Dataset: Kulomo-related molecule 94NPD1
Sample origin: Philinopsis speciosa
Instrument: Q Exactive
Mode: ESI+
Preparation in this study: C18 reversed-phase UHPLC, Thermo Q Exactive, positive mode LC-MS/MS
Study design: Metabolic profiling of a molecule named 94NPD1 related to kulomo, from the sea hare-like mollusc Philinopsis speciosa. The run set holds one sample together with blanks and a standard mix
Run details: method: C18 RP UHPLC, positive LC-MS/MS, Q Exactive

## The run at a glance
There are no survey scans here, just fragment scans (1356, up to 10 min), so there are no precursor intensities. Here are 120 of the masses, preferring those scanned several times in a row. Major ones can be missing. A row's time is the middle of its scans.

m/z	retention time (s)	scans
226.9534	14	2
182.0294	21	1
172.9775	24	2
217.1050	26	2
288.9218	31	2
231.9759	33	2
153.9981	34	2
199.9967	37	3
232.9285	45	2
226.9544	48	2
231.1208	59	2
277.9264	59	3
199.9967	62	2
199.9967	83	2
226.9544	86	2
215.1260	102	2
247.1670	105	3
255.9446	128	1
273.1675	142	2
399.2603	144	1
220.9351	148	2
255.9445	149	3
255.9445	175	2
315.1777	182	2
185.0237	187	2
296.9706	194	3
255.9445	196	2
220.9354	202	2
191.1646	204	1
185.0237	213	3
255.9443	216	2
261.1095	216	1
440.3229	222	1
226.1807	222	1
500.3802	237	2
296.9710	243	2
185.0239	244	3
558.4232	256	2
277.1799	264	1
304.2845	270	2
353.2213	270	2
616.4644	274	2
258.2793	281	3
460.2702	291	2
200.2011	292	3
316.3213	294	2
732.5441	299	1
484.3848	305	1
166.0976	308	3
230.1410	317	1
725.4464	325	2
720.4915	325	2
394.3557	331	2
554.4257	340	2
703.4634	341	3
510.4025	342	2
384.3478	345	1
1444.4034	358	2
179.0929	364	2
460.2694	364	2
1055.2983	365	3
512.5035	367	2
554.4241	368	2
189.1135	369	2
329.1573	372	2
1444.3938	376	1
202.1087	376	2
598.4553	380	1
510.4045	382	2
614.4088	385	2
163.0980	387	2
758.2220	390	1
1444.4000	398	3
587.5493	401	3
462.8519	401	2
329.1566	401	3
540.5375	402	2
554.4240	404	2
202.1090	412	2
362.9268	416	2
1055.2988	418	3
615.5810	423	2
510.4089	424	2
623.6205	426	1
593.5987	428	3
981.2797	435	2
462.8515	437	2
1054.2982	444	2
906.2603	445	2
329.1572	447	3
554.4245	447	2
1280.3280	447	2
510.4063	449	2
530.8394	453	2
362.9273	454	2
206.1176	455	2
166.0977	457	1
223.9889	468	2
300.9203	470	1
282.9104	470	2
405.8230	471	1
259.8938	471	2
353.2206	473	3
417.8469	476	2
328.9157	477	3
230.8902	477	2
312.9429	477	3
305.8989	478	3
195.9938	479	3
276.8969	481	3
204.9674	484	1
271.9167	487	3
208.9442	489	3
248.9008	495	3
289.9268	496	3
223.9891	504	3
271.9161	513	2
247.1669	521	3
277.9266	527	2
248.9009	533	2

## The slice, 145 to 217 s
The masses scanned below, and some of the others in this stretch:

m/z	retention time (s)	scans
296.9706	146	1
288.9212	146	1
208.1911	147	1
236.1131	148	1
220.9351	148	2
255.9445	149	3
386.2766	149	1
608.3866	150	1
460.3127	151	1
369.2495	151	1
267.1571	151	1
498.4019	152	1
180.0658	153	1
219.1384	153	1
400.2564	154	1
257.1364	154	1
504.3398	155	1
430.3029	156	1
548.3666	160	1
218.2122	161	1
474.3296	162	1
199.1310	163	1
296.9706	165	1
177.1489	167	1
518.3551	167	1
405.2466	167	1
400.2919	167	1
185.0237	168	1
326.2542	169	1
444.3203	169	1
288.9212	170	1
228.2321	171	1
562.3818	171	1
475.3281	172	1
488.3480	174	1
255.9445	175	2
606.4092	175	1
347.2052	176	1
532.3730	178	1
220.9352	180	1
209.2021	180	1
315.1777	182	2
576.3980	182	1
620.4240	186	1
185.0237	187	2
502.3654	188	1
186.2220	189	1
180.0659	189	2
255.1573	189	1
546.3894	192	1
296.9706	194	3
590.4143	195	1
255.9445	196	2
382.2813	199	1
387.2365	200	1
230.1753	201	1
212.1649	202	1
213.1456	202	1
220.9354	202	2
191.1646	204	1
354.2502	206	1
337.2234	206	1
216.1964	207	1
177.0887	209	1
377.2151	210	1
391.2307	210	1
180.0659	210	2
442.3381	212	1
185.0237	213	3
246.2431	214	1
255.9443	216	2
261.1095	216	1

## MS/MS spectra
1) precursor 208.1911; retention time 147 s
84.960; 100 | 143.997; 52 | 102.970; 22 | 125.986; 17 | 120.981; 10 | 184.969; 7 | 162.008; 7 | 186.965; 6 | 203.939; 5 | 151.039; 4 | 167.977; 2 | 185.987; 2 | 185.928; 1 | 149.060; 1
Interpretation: Best ion formula, uncertain: C10H26NO3+. This spectrum alone may not be enough to confirm it. Much of the strong signal is not assigned to this ion.

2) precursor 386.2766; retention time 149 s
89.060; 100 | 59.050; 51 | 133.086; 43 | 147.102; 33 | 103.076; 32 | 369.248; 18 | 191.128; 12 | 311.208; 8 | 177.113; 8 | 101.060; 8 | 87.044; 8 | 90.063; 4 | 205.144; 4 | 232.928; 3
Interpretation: C17H40NO8+; most likely C17H36O8 as [M+NH4]+. No structure assigned.
Peak assignments: m/z 59.050 C3H7O+ | m/z 87.044 C4H7O2+ | m/z 89.060 C4H9O2+ | m/z 101.060 C5H9O2+ | m/z 103.076 C5H11O2+ | m/z 133.086 C6H13O3+ | m/z 147.102 C7H15O3+ | m/z 177.113 C8H17O4+ | m/z 191.128 C9H19O4+ | m/z 311.208 C14H31O7+ | m/z 369.248 C17H37O8+

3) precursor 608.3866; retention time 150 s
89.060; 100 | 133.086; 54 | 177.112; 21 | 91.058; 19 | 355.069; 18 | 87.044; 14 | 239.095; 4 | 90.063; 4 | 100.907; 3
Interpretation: Best structure, with high confidence: HO-PEG13-OH, OCCOCCOCCOCCOCCOCCOCCOCCOCCOCCOCCOCCOCCO (C26H54O14, [M+NH4]+).
Chance of each structure for C26H54O14 [M+NH4]+: HO-PEG13-OH, OCCOCCOCCOCCOCCOCCOCCOCCOCCOCCOCCOCCOCCO (0.95) | other (0.05)
Peak assignments: m/z 87.044 C4H7O2+ | m/z 89.060 C4H9O2+ | m/z 133.086 C6H13O3+ | m/z 177.112 C8H17O4+

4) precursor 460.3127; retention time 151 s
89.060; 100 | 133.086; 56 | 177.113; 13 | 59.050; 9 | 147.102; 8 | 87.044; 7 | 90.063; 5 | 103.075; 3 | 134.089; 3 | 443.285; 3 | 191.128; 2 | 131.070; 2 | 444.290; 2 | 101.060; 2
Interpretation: C20H46NO10+; most likely C20H42O10 as [M+NH4]+. No structure assigned.
Chance of each structure for C20H42O10 [M+NH4]+: CC(O)COC(C)COCCOCCOCCOCCOCCOCCOCCO (in silico) (0.09) | CC(CO)OCC(C)OCCOCCOCCOCCOCCOCCOCCO (in silico) (0.06) | other (0.85)
Peak assignments: m/z 59.050 C3H7O+ | m/z 87.044 C4H7O2+ | m/z 89.060 C4H9O2+ | m/z 133.086 C6H13O3+ | m/z 147.102 C7H15O3+ | m/z 177.113 C8H17O4+

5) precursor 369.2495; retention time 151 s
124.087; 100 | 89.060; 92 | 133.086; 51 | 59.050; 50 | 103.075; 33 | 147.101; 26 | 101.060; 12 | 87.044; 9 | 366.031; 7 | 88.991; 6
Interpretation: Comes out with scan 2, and the two masses fit one molecule, C17H36O8, as [M+NH4]+ there and [M+H]+ here. That would make the ion C17H37O8+.
Peak assignments: m/z 59.050 C3H7O+ | m/z 87.044 C4H7O2+ | m/z 89.060 C4H9O2+ | m/z 101.060 C5H9O2+ | m/z 103.075 C5H11O2+ | m/z 133.086 C6H13O3+ | m/z 147.101 C7H15O3+

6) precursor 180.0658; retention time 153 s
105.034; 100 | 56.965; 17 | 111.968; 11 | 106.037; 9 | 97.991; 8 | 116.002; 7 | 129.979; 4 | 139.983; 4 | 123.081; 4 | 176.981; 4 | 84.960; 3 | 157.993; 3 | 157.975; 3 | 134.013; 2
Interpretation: Composition C9H10NO3+; not identified further. Likely class: Benzene and substituted derivatives.
Peak assignments: m/z 105.034 C7H5O+

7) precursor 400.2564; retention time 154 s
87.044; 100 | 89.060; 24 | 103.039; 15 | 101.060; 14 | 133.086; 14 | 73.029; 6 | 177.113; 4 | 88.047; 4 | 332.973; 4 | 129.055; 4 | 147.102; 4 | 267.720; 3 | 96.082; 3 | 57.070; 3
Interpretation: C17H38NO9+; most likely C17H34O9 as [M+NH4]+. No structure assigned.
Chance of each structure for C17H34O9 [M+NH4]+: COCCOCCOCCOCCOCCOCCOCCC(=O)OC (0.16) | CCOC(=O)CCOCCOCCOCCOCCOCCOCCO (0.12) | other (0.72)
Peak assignments: m/z 73.029 C3H5O2+ | m/z 87.044 C4H7O2+ | m/z 89.060 C4H9O2+ | m/z 101.060 C5H9O2+ | m/z 103.039 C4H7O3+ | m/z 133.086 C6H13O3+ | m/z 177.113 C8H17O4+

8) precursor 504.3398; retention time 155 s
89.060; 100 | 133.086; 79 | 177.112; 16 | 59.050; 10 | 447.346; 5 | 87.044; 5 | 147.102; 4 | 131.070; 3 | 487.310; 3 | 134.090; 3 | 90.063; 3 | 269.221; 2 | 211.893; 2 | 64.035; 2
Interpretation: C22H50NO11+; most likely C22H46O11 as [M+NH4]+. No structure assigned.
Chance of each structure for C22H46O11 [M+NH4]+: CCOCCOCCOCCOCCOCCOCCOCCOCCOCCOCCO (0.50) | CCC(O)COCCOCCOCCOCCOCCOCCOCCOCCOCCO (0.04) | other (0.46)
Peak assignments: m/z 59.050 C3H7O+ | m/z 87.044 C4H7O2+ | m/z 89.060 C4H9O2+ | m/z 133.086 C6H13O3+ | m/z 177.112 C8H17O4+

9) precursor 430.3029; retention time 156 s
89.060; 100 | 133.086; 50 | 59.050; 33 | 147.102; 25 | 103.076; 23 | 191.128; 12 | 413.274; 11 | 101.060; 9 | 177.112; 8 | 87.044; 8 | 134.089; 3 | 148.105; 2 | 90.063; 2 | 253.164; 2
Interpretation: C19H44NO9+; most likely C19H40O9 as [M+NH4]+. No structure assigned. Likely class: Organooxygen compounds.
Peak assignments: m/z 59.050 C3H7O+ | m/z 87.044 C4H7O2+ | m/z 89.060 C4H9O2+ | m/z 101.060 C5H9O2+ | m/z 103.076 C5H11O2+ | m/z 133.086 C6H13O3+ | m/z 147.102 C7H15O3+ | m/z 177.112 C8H17O4+ | m/z 191.128 C9H19O4+ | m/z 413.274 C19H41O9+

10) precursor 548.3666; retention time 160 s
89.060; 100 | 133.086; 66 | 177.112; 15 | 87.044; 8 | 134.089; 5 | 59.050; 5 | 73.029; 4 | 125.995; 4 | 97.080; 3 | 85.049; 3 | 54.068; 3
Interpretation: C24H54NO12+; most likely C24H50O12 as [M+NH4]+. No structure assigned.
Chance of each structure for C24H50O12 [M+NH4]+: CCOCCOCCOCCOCCOCCOCCOCCOCCOCCOCCOCCO (in silico) (0.13) | other (0.87)
Peak assignments: m/z 59.050 C3H7O+ | m/z 87.044 C4H7O2+ | m/z 89.060 C4H9O2+ | m/z 133.086 C6H13O3+ | m/z 177.112 C8H17O4+

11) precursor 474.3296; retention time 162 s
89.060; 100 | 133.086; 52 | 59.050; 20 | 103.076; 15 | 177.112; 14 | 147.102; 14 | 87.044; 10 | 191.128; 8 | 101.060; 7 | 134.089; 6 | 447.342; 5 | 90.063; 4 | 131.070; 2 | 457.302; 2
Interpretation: C21H48NO10+; most likely C21H44O10 as [M+NH4]+. No structure assigned.
Chance of each structure for C21H44O10 [M+NH4]+: CCOCCOCCOCCOCCOCCOCCOCCOCCOCCOC (0.12) | other (0.88)
Peak assignments: m/z 59.050 C3H7O+ | m/z 87.044 C4H7O2+ | m/z 89.060 C4H9O2+ | m/z 101.060 C5H9O2+ | m/z 103.076 C5H11O2+ | m/z 133.086 C6H13O3+ | m/z 147.102 C7H15O3+ | m/z 177.112 C8H17O4+ | m/z 191.128 C9H19O4+

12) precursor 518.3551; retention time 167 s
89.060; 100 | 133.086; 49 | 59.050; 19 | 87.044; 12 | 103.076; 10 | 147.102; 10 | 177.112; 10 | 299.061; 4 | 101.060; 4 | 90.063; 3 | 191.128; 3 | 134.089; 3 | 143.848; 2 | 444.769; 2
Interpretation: C23H52NO11+; most likely C23H48O11 as [M+NH4]+. No structure assigned. Likely class: Organooxygen compounds.
Peak assignments: m/z 59.050 C3H7O+ | m/z 87.044 C4H7O2+ | m/z 89.060 C4H9O2+ | m/z 101.060 C5H9O2+ | m/z 103.076 C5H11O2+ | m/z 133.086 C6H13O3+ | m/z 147.102 C7H15O3+ | m/z 177.112 C8H17O4+

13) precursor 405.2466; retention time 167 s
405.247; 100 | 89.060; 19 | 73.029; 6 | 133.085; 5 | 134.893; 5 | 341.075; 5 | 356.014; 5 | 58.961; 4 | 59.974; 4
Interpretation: C18H38NaO8+; most likely C18H38O8 as [M+Na]+. No structure assigned. Another ion of the same compound would help confirm this.
Peak assignments: m/z 73.029 C3H5O2+ | m/z 89.060 C4H9O2+ | m/z 133.085 C6H13O3+ | m/z 405.247 precursor

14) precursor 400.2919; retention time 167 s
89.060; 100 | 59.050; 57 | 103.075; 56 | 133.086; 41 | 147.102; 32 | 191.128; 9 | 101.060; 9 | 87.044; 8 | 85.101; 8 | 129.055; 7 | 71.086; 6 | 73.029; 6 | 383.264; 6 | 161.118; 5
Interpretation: Elutes with scan 13, and the two masses fit one molecule, C18H38O8, as [M+Na]+ there and [M+NH4]+ here. The ion is then C18H42NO8+.
Peak assignments: m/z 59.050 C3H7O+ | m/z 71.086 C5H11+ | m/z 73.029 C3H5O2+ | m/z 85.101 C6H13+ | m/z 87.044 C4H7O2+ | m/z 89.060 C4H9O2+ | m/z 101.060 C5H9O2+ | m/z 103.075 C5H11O2+ | m/z 129.055 C6H9O3+ | m/z 133.086 C6H13O3+ | m/z 147.102 C7H15O3+ | m/z 161.118 C8H17O3+ | m/z 191.128 C9H19O4+ | m/z 383.264 C18H39O8+

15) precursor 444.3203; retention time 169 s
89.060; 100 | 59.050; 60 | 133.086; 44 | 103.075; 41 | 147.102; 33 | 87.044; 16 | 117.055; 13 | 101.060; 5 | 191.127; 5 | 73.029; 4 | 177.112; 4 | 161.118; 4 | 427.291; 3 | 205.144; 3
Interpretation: C20H46NO9+; most likely C20H42O9 as [M+NH4]+. No structure assigned.
Peak assignments: m/z 59.050 C3H7O+ | m/z 73.029 C3H5O2+ | m/z 87.044 C4H7O2+ | m/z 89.060 C4H9O2+ | m/z 101.060 C5H9O2+ | m/z 103.075 C5H11O2+ | m/z 117.055 C5H9O3+ | m/z 133.086 C6H13O3+ | m/z 147.102 C7H15O3+ | m/z 191.127 C9H19O4+

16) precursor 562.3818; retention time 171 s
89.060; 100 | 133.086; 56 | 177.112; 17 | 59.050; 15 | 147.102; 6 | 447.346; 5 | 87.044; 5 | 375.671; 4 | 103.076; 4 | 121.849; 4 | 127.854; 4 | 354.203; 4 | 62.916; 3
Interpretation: C25H56NO12+; most likely C25H52O12 as [M+NH4]+. No structure assigned.
Chance of each structure for C25H52O12 [M+NH4]+: CC(C)OCCOCCOCCOCCOCCOCCOCCOCCOCCOCCOCCO (0.06) | CCOCCOCCOCCOCCOCCOCCOCCOCCOCCOCCOCCOC (0.05) | CC(COCCOCCOCCOCCOCCO)OCC(C)OCC(C)OCCOCCOCCO (in silico) (0.04) | other (0.85)
Peak assignments: m/z 59.050 C3H7O+ | m/z 87.044 C4H7O2+ | m/z 89.060 C4H9O2+ | m/z 103.076 C5H11O2+ | m/z 133.086 C6H13O3+ | m/z 147.102 C7H15O3+ | m/z 177.112 C8H17O4+

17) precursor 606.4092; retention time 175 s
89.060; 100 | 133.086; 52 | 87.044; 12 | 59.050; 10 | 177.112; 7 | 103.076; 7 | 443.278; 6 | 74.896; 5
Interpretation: C27H60NO13+; most likely C27H56O13 as [M+NH4]+. No structure assigned.
Peak assignments: m/z 59.050 C3H7O+ | m/z 87.044 C4H7O2+ | m/z 89.060 C4H9O2+ | m/z 103.076 C5H11O2+ | m/z 133.086 C6H13O3+ | m/z 177.112 C8H17O4+

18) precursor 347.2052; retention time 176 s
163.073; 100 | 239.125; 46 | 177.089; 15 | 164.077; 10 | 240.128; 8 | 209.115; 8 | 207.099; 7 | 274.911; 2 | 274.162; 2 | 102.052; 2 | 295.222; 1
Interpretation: [M+H]+ of C13H26N6O5; best candidate, uncertain: COCNc1nc(N(COC)COC)nc(N(COC)COC)n1.
Chance of each structure for C13H26N6O5 [M+H]+: COCNc1nc(N(COC)COC)nc(N(COC)COC)n1 (0.69) | other (0.31)
Peak assignments: m/z 207.099 C7H15N2O5+ | m/z 209.115 C7H17N2O5+

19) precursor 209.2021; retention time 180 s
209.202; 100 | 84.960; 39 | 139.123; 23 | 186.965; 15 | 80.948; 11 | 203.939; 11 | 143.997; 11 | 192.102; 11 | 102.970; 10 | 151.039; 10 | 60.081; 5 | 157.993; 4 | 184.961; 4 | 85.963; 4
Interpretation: Fragments with one fitting formula: 60.081 C3H10N+.

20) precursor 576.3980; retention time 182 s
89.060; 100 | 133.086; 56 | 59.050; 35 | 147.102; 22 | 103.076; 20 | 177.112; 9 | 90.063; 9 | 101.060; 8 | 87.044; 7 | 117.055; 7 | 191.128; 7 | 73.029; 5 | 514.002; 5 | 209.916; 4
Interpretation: C26H58NO12+; most likely C26H54O12 as [M+NH4]+. No structure assigned. Likely class: Organooxygen compounds.
Chance of each structure for C26H54O12 [M+NH4]+: COCCOCCOCCOCCOCCOCCOCCOCCOCCOCCOCCOC(C)C (0.21) | CCCOCCOCCOCCOCCOCCOCCOCCOCCOCCOCCOCCOC (0.09) | CCCOCCOCCOCCOCC(COCCOCCOCCOC)OCCOCCOCCOC (0.04) | other (0.66)
Peak assignments: m/z 59.050 C3H7O+ | m/z 73.029 C3H5O2+ | m/z 87.044 C4H7O2+ | m/z 89.060 C4H9O2+ | m/z 101.060 C5H9O2+ | m/z 103.076 C5H11O2+ | m/z 117.055 C5H9O3+ | m/z 133.086 C6H13O3+ | m/z 147.102 C7H15O3+ | m/z 177.112 C8H17O4+ | m/z 191.128 C9H19O4+

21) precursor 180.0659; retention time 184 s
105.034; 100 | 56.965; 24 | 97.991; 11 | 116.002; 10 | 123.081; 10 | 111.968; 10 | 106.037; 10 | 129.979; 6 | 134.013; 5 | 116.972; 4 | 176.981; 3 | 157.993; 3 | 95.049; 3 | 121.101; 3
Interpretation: Composition C9H10NO3+; not identified further.
Peak assignments: m/z 105.034 C7H5O+

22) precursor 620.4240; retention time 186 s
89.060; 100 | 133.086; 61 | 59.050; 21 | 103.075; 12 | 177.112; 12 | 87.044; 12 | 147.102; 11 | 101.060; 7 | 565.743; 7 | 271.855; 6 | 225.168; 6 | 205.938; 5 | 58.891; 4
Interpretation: C28H62NO13+; most likely C28H58O13 as [M+NH4]+. No structure assigned.
Peak assignments: m/z 59.050 C3H7O+ | m/z 87.044 C4H7O2+ | m/z 89.060 C4H9O2+ | m/z 101.060 C5H9O2+ | m/z 103.075 C5H11O2+ | m/z 133.086 C6H13O3+ | m/z 147.102 C7H15O3+ | m/z 177.112 C8H17O4+

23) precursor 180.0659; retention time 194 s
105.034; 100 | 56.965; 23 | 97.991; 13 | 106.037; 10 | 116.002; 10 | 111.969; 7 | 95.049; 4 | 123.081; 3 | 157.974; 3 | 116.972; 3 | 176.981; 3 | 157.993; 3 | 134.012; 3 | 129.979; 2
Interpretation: Composition C9H10NO3+; not identified further.
Peak assignments: m/z 105.034 C7H5O+

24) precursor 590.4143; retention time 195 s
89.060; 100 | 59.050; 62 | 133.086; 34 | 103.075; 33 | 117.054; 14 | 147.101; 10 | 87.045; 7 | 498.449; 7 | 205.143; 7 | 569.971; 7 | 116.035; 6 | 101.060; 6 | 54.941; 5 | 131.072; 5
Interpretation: C27H60NO12+; most likely C27H56O12 as [M+NH4]+. No structure assigned.
Peak assignments: m/z 59.050 C3H7O+ | m/z 87.045 C4H7O2+ | m/z 89.060 C4H9O2+ | m/z 101.060 C5H9O2+ | m/z 103.075 C5H11O2+ | m/z 117.054 C5H9O3+ | m/z 131.072 C6H11O3+ | m/z 133.086 C6H13O3+ | m/z 147.101 C7H15O3+ | m/z 205.143 C10H21O4+

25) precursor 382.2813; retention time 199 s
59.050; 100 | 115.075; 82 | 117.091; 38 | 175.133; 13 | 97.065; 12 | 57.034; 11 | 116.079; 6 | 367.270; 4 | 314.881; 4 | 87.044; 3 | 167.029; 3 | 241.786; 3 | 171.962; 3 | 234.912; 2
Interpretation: C18H40NO7+; most likely C18H36O7 as [M+NH4]+. No structure assigned.
Peak assignments: m/z 57.034 C3H5O+ | m/z 59.050 C3H7O+ | m/z 97.065 C6H9O+ | m/z 115.075 C6H11O2+ | m/z 117.091 C6H13O2+ | m/z 175.133 C9H19O3+

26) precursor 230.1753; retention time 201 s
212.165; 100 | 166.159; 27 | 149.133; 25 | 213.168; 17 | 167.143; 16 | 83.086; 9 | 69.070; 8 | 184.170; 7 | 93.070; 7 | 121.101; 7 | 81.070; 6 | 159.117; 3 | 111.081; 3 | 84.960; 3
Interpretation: C12H24NO3+; most likely C12H23NO3 as [M+H]+. No structure assigned.
Chance of each structure for C12H23NO3 [M+H]+: 12-amino-12-oxododecanoic acid, NC(=O)CCCCCCCCCCC(=O)O (in silico) (0.21) | other (0.79)
Peak assignments: m/z 69.070 C5H9+ | m/z 81.070 C6H9+ | m/z 83.086 C6H11+ | m/z 93.070 C7H9+ | m/z 121.101 C9H13+ | m/z 149.133 C11H17+ | m/z 166.159 C11H20N+ | m/z 167.143 C11H19O+ | m/z 184.170 C11H22NO+ | m/z 212.165 C12H22NO2+

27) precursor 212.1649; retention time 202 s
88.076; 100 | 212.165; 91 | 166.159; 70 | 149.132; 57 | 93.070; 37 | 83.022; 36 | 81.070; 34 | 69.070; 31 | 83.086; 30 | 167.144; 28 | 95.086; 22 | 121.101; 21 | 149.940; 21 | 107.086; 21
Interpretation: Elutes with scan 26, and the two masses fit one molecule, C12H23NO3, as [M+H]+ there and [M+H-H2O]+ here. So this ion is probably C12H22NO2+.
Peak assignments: m/z 69.070 C5H9+ | m/z 81.070 C6H9+ | m/z 83.086 C6H11+ | m/z 88.076 C4H10NO+ | m/z 93.070 C7H9+ | m/z 95.086 C7H11+ | m/z 107.086 C8H11+ | m/z 121.101 C9H13+ | m/z 149.132 C11H17+ | m/z 166.159 C11H20N+ | m/z 167.144 C11H19O+ | m/z 212.165 precursor

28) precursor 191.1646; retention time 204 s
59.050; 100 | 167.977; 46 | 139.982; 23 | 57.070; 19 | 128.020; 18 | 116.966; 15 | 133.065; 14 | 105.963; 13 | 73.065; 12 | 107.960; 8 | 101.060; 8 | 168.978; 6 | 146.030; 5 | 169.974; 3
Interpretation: C10H23O3+; most likely C10H22O3 as [M+H]+. No structure assigned.
Chance of each structure for C10H22O3 [M+H]+: 1-(1-butoxypropan-2-yloxy)propan-2-ol, CCCCOCC(C)OCC(C)O (0.21) | 3-(3-butoxypropoxy)propan-1-ol, CCCCOCCCOCCCO (in silico) (0.05) | 2-(2-butoxypropoxy)propan-1-ol, CCCCOC(C)COC(C)CO (0.04) | other (0.70)
Peak assignments: m/z 57.070 C4H9+ | m/z 59.050 C3H7O+ | m/z 73.065 C4H9O+ | m/z 101.060 C5H9O2+

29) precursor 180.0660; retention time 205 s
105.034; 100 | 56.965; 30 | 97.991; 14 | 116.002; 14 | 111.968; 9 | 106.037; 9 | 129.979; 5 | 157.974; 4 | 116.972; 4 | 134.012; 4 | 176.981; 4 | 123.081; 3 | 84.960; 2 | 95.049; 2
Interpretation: Composition C9H10NO3+; not identified further. Likely class: Benzene and substituted derivatives.
Peak assignments: m/z 105.034 C7H5O+

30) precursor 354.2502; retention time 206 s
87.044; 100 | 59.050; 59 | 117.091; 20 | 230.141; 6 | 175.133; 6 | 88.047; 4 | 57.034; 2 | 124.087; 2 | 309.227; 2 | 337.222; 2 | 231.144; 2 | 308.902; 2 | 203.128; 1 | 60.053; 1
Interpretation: C16H36NO7+; most likely C16H32O7 as [M+NH4]+. No structure assigned.
Chance of each structure for C16H32O7 [M+NH4]+: CC(O)COC(C)COC(C)COC(C)COC(C)COC=O (in silico) (0.11) | CC(COC(C)COC(C)COC(C)COC(C)CO)OC=O (in silico) (0.05) | other (0.84)
Peak assignments: m/z 59.050 C3H7O+ | m/z 87.044 C4H7O2+ | m/z 117.091 C6H13O2+ | m/z 175.133 C9H19O3+

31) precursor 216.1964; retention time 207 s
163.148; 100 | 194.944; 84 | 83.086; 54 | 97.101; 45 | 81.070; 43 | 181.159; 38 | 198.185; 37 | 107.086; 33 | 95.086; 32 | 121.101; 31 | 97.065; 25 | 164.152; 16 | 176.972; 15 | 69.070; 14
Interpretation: Composition C12H26NO2+; not identified further.
Peak assignments: m/z 69.070 C5H9+ | m/z 81.070 C6H9+ | m/z 83.086 C6H11+ | m/z 95.086 C7H11+ | m/z 97.065 C6H9O+ | m/z 97.101 C7H13+ | m/z 107.086 C8H11+ | m/z 121.101 C9H13+ | m/z 163.148 C12H19+ | m/z 181.159 C12H21O+ | m/z 198.185 C12H24NO+

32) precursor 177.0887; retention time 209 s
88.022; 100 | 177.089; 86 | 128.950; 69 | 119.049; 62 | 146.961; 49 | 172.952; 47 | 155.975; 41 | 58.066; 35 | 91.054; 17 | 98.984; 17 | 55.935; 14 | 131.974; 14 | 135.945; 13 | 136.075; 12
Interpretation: Best ion formula, uncertain: C6H13N2O4+. This spectrum alone may not be enough to confirm it. Much of the strong signal is not assigned to this ion.

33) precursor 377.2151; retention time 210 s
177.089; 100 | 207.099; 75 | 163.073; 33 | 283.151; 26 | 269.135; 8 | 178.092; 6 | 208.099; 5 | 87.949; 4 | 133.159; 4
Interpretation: Level 2: C14H28N6O6 | [M+H]+ | COCN(CO)c1nc(N(COC)COC)nc(N(COC)COC)n1.
Peak assignments: m/z 283.151 C11H19N6O3+

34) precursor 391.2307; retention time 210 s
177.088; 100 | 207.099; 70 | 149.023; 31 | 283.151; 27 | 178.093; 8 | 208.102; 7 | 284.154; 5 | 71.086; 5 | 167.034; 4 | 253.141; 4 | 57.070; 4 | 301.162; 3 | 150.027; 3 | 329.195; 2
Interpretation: Hexa(methoxymethyl)melamine, C15H30N6O6, [M+H]+, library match (level 2). SMILES COCN(COC)c1nc(N(COC)COC)nc(N(COC)COC)n1.
Peak assignments: m/z 301.162 C11H21N6O4+ | m/z 329.195 C13H25N6O4+

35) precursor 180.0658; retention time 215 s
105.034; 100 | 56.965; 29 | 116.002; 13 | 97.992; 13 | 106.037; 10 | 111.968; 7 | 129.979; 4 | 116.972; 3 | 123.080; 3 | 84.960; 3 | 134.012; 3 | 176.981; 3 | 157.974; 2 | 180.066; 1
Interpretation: Composition C9H10NO3+; not identified further.
Peak assignments: m/z 105.034 C7H5O+ | m/z 180.066 precursor

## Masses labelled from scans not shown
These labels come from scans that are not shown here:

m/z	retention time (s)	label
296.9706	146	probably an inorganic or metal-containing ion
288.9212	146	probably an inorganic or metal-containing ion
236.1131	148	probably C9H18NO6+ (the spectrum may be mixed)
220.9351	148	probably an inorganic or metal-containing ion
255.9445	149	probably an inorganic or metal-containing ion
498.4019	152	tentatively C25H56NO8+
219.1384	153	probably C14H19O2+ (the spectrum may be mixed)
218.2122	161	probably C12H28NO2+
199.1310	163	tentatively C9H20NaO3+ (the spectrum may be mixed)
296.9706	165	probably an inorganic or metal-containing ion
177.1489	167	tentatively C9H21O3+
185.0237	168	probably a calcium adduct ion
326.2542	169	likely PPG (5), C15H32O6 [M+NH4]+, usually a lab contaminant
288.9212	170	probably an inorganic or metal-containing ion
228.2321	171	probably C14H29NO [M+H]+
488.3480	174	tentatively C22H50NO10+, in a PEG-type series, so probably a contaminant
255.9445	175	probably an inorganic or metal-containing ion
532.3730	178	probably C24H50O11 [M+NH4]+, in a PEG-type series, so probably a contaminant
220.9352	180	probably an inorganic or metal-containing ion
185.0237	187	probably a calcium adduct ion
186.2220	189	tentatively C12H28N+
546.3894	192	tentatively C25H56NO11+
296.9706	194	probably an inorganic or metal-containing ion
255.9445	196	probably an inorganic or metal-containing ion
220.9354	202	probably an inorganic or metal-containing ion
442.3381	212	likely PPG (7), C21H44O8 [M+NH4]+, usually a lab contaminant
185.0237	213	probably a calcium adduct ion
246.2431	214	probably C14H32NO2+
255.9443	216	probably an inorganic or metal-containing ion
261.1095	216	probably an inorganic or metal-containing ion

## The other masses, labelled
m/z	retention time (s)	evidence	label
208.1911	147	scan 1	tentatively C10H26NO3+ (the spectrum may be mixed)
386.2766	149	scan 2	probably C17H36O8 [M+NH4]+, in a PEG-type series, so probably a contaminant
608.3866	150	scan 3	HO-PEG13-OH, C26H54O14 [M+NH4]+, usually a lab contaminant
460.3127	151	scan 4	probably C20H42O10 [M+NH4]+, in a PEG-type series, so probably a contaminant
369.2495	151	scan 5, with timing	probably [M+H]+ of the molecule that gives 386.2766 (C17H36O8), in a PEG-type series, so probably a contaminant
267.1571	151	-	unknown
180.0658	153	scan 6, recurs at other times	C9H10NO3+ (perhaps background, or a peak's tail)
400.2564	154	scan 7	probably C17H34O9 [M+NH4]+
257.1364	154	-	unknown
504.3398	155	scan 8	probably C22H46O11 [M+NH4]+, in a PEG-type series, so probably a contaminant
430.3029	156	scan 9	probably C19H40O9 [M+NH4]+, in a PEG-type series, so probably a contaminant
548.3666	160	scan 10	probably C24H50O12 [M+NH4]+, in a PEG-type series, so probably a contaminant
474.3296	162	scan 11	probably C21H44O10 [M+NH4]+, in a PEG-type series, so probably a contaminant
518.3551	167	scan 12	probably C23H48O11 [M+NH4]+, in a PEG-type series, so probably a contaminant
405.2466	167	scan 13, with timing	probably [M+Na]+ of the molecule that gives 400.2919 (C18H38O8), in a PEG-type series, so probably a contaminant
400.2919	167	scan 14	probably C18H38O8 [M+NH4]+, in a PEG-type series, so probably a contaminant
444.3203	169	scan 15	probably C20H42O9 [M+NH4]+, in a PEG-type series, so probably a contaminant
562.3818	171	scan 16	probably C25H52O12 [M+NH4]+, in a PEG-type series, so probably a contaminant
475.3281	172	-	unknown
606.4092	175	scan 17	probably C27H56O13 [M+NH4]+, in a PEG-type series, so probably a contaminant
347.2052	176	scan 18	tentatively COCNc1nc(N(COC)COC)nc(N(COC)COC)n1, C13H26N6O5 [M+H]+, usually a lab contaminant
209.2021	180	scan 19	unknown
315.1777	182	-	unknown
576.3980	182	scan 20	probably C26H54O12 [M+NH4]+, in a PEG-type series, so probably a contaminant
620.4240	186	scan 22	probably C28H58O13 [M+NH4]+, in a PEG-type series, so probably a contaminant
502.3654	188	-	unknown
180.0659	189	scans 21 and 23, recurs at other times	C9H10NO3+ (perhaps background, or a peak's tail)
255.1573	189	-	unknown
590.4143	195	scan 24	probably C27H56O12 [M+NH4]+
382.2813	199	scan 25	probably C18H36O7 [M+NH4]+
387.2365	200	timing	probably [M+Na]+ of the molecule that gives 382.2813 (C18H36O7)
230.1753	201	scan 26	probably C12H23NO3 [M+H]+
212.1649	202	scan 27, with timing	probably [M+H-H2O]+ of the molecule that gives 230.1753 (C12H23NO3)
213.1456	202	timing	probably [M+Na]+ of the molecule that gives 191.1646 (C10H22O3)
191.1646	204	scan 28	probably C10H22O3 [M+H]+
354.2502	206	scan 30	probably C16H32O7 [M+NH4]+
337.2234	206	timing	probably [M+H]+ of the molecule that gives 354.2502 (C16H32O7)
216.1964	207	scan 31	C12H26NO2+
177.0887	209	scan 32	tentatively C6H13N2O4+ (the spectrum may be mixed)
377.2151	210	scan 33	putatively COCN(CO)c1nc(N(COC)COC)nc(N(COC)COC)n1, C14H28N6O6 [M+H]+, usually a lab contaminant
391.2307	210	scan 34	putatively Hexa(methoxymethyl)melamine, C15H30N6O6 [M+H]+, usually a lab contaminant
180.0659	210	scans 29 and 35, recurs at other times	C9H10NO3+ (perhaps background, or a peak's tail)

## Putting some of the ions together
- At 149 s, 2 masses probably come from one molecule, C17H36O8, in a PEG-type series, so probably a contaminant: 386.2766 [M+NH4]+ and 369.2495 [M+H]+.
- At 167 s, 2 masses probably come from one molecule, C18H38O8, in a PEG-type series, so probably a contaminant: 400.2919 [M+NH4]+ and 405.2466 [M+Na]+.
- At 199 s, 2 masses probably come from one molecule, C18H36O7: 382.2813 [M+NH4]+ and 387.2365 [M+Na]+.
- At 201 s, 2 masses probably come from one molecule, C12H23NO3: 230.1753 [M+H]+ and 212.1649 [M+H-H2O]+.
- At 204 s, 2 masses probably come from one molecule, C10H22O3: 191.1646 [M+H]+ and 213.1456 [M+Na]+.
- At 206 s, 2 masses probably come from one molecule, C16H32O7: 354.2502 [M+NH4]+ and 337.2234 [M+H]+.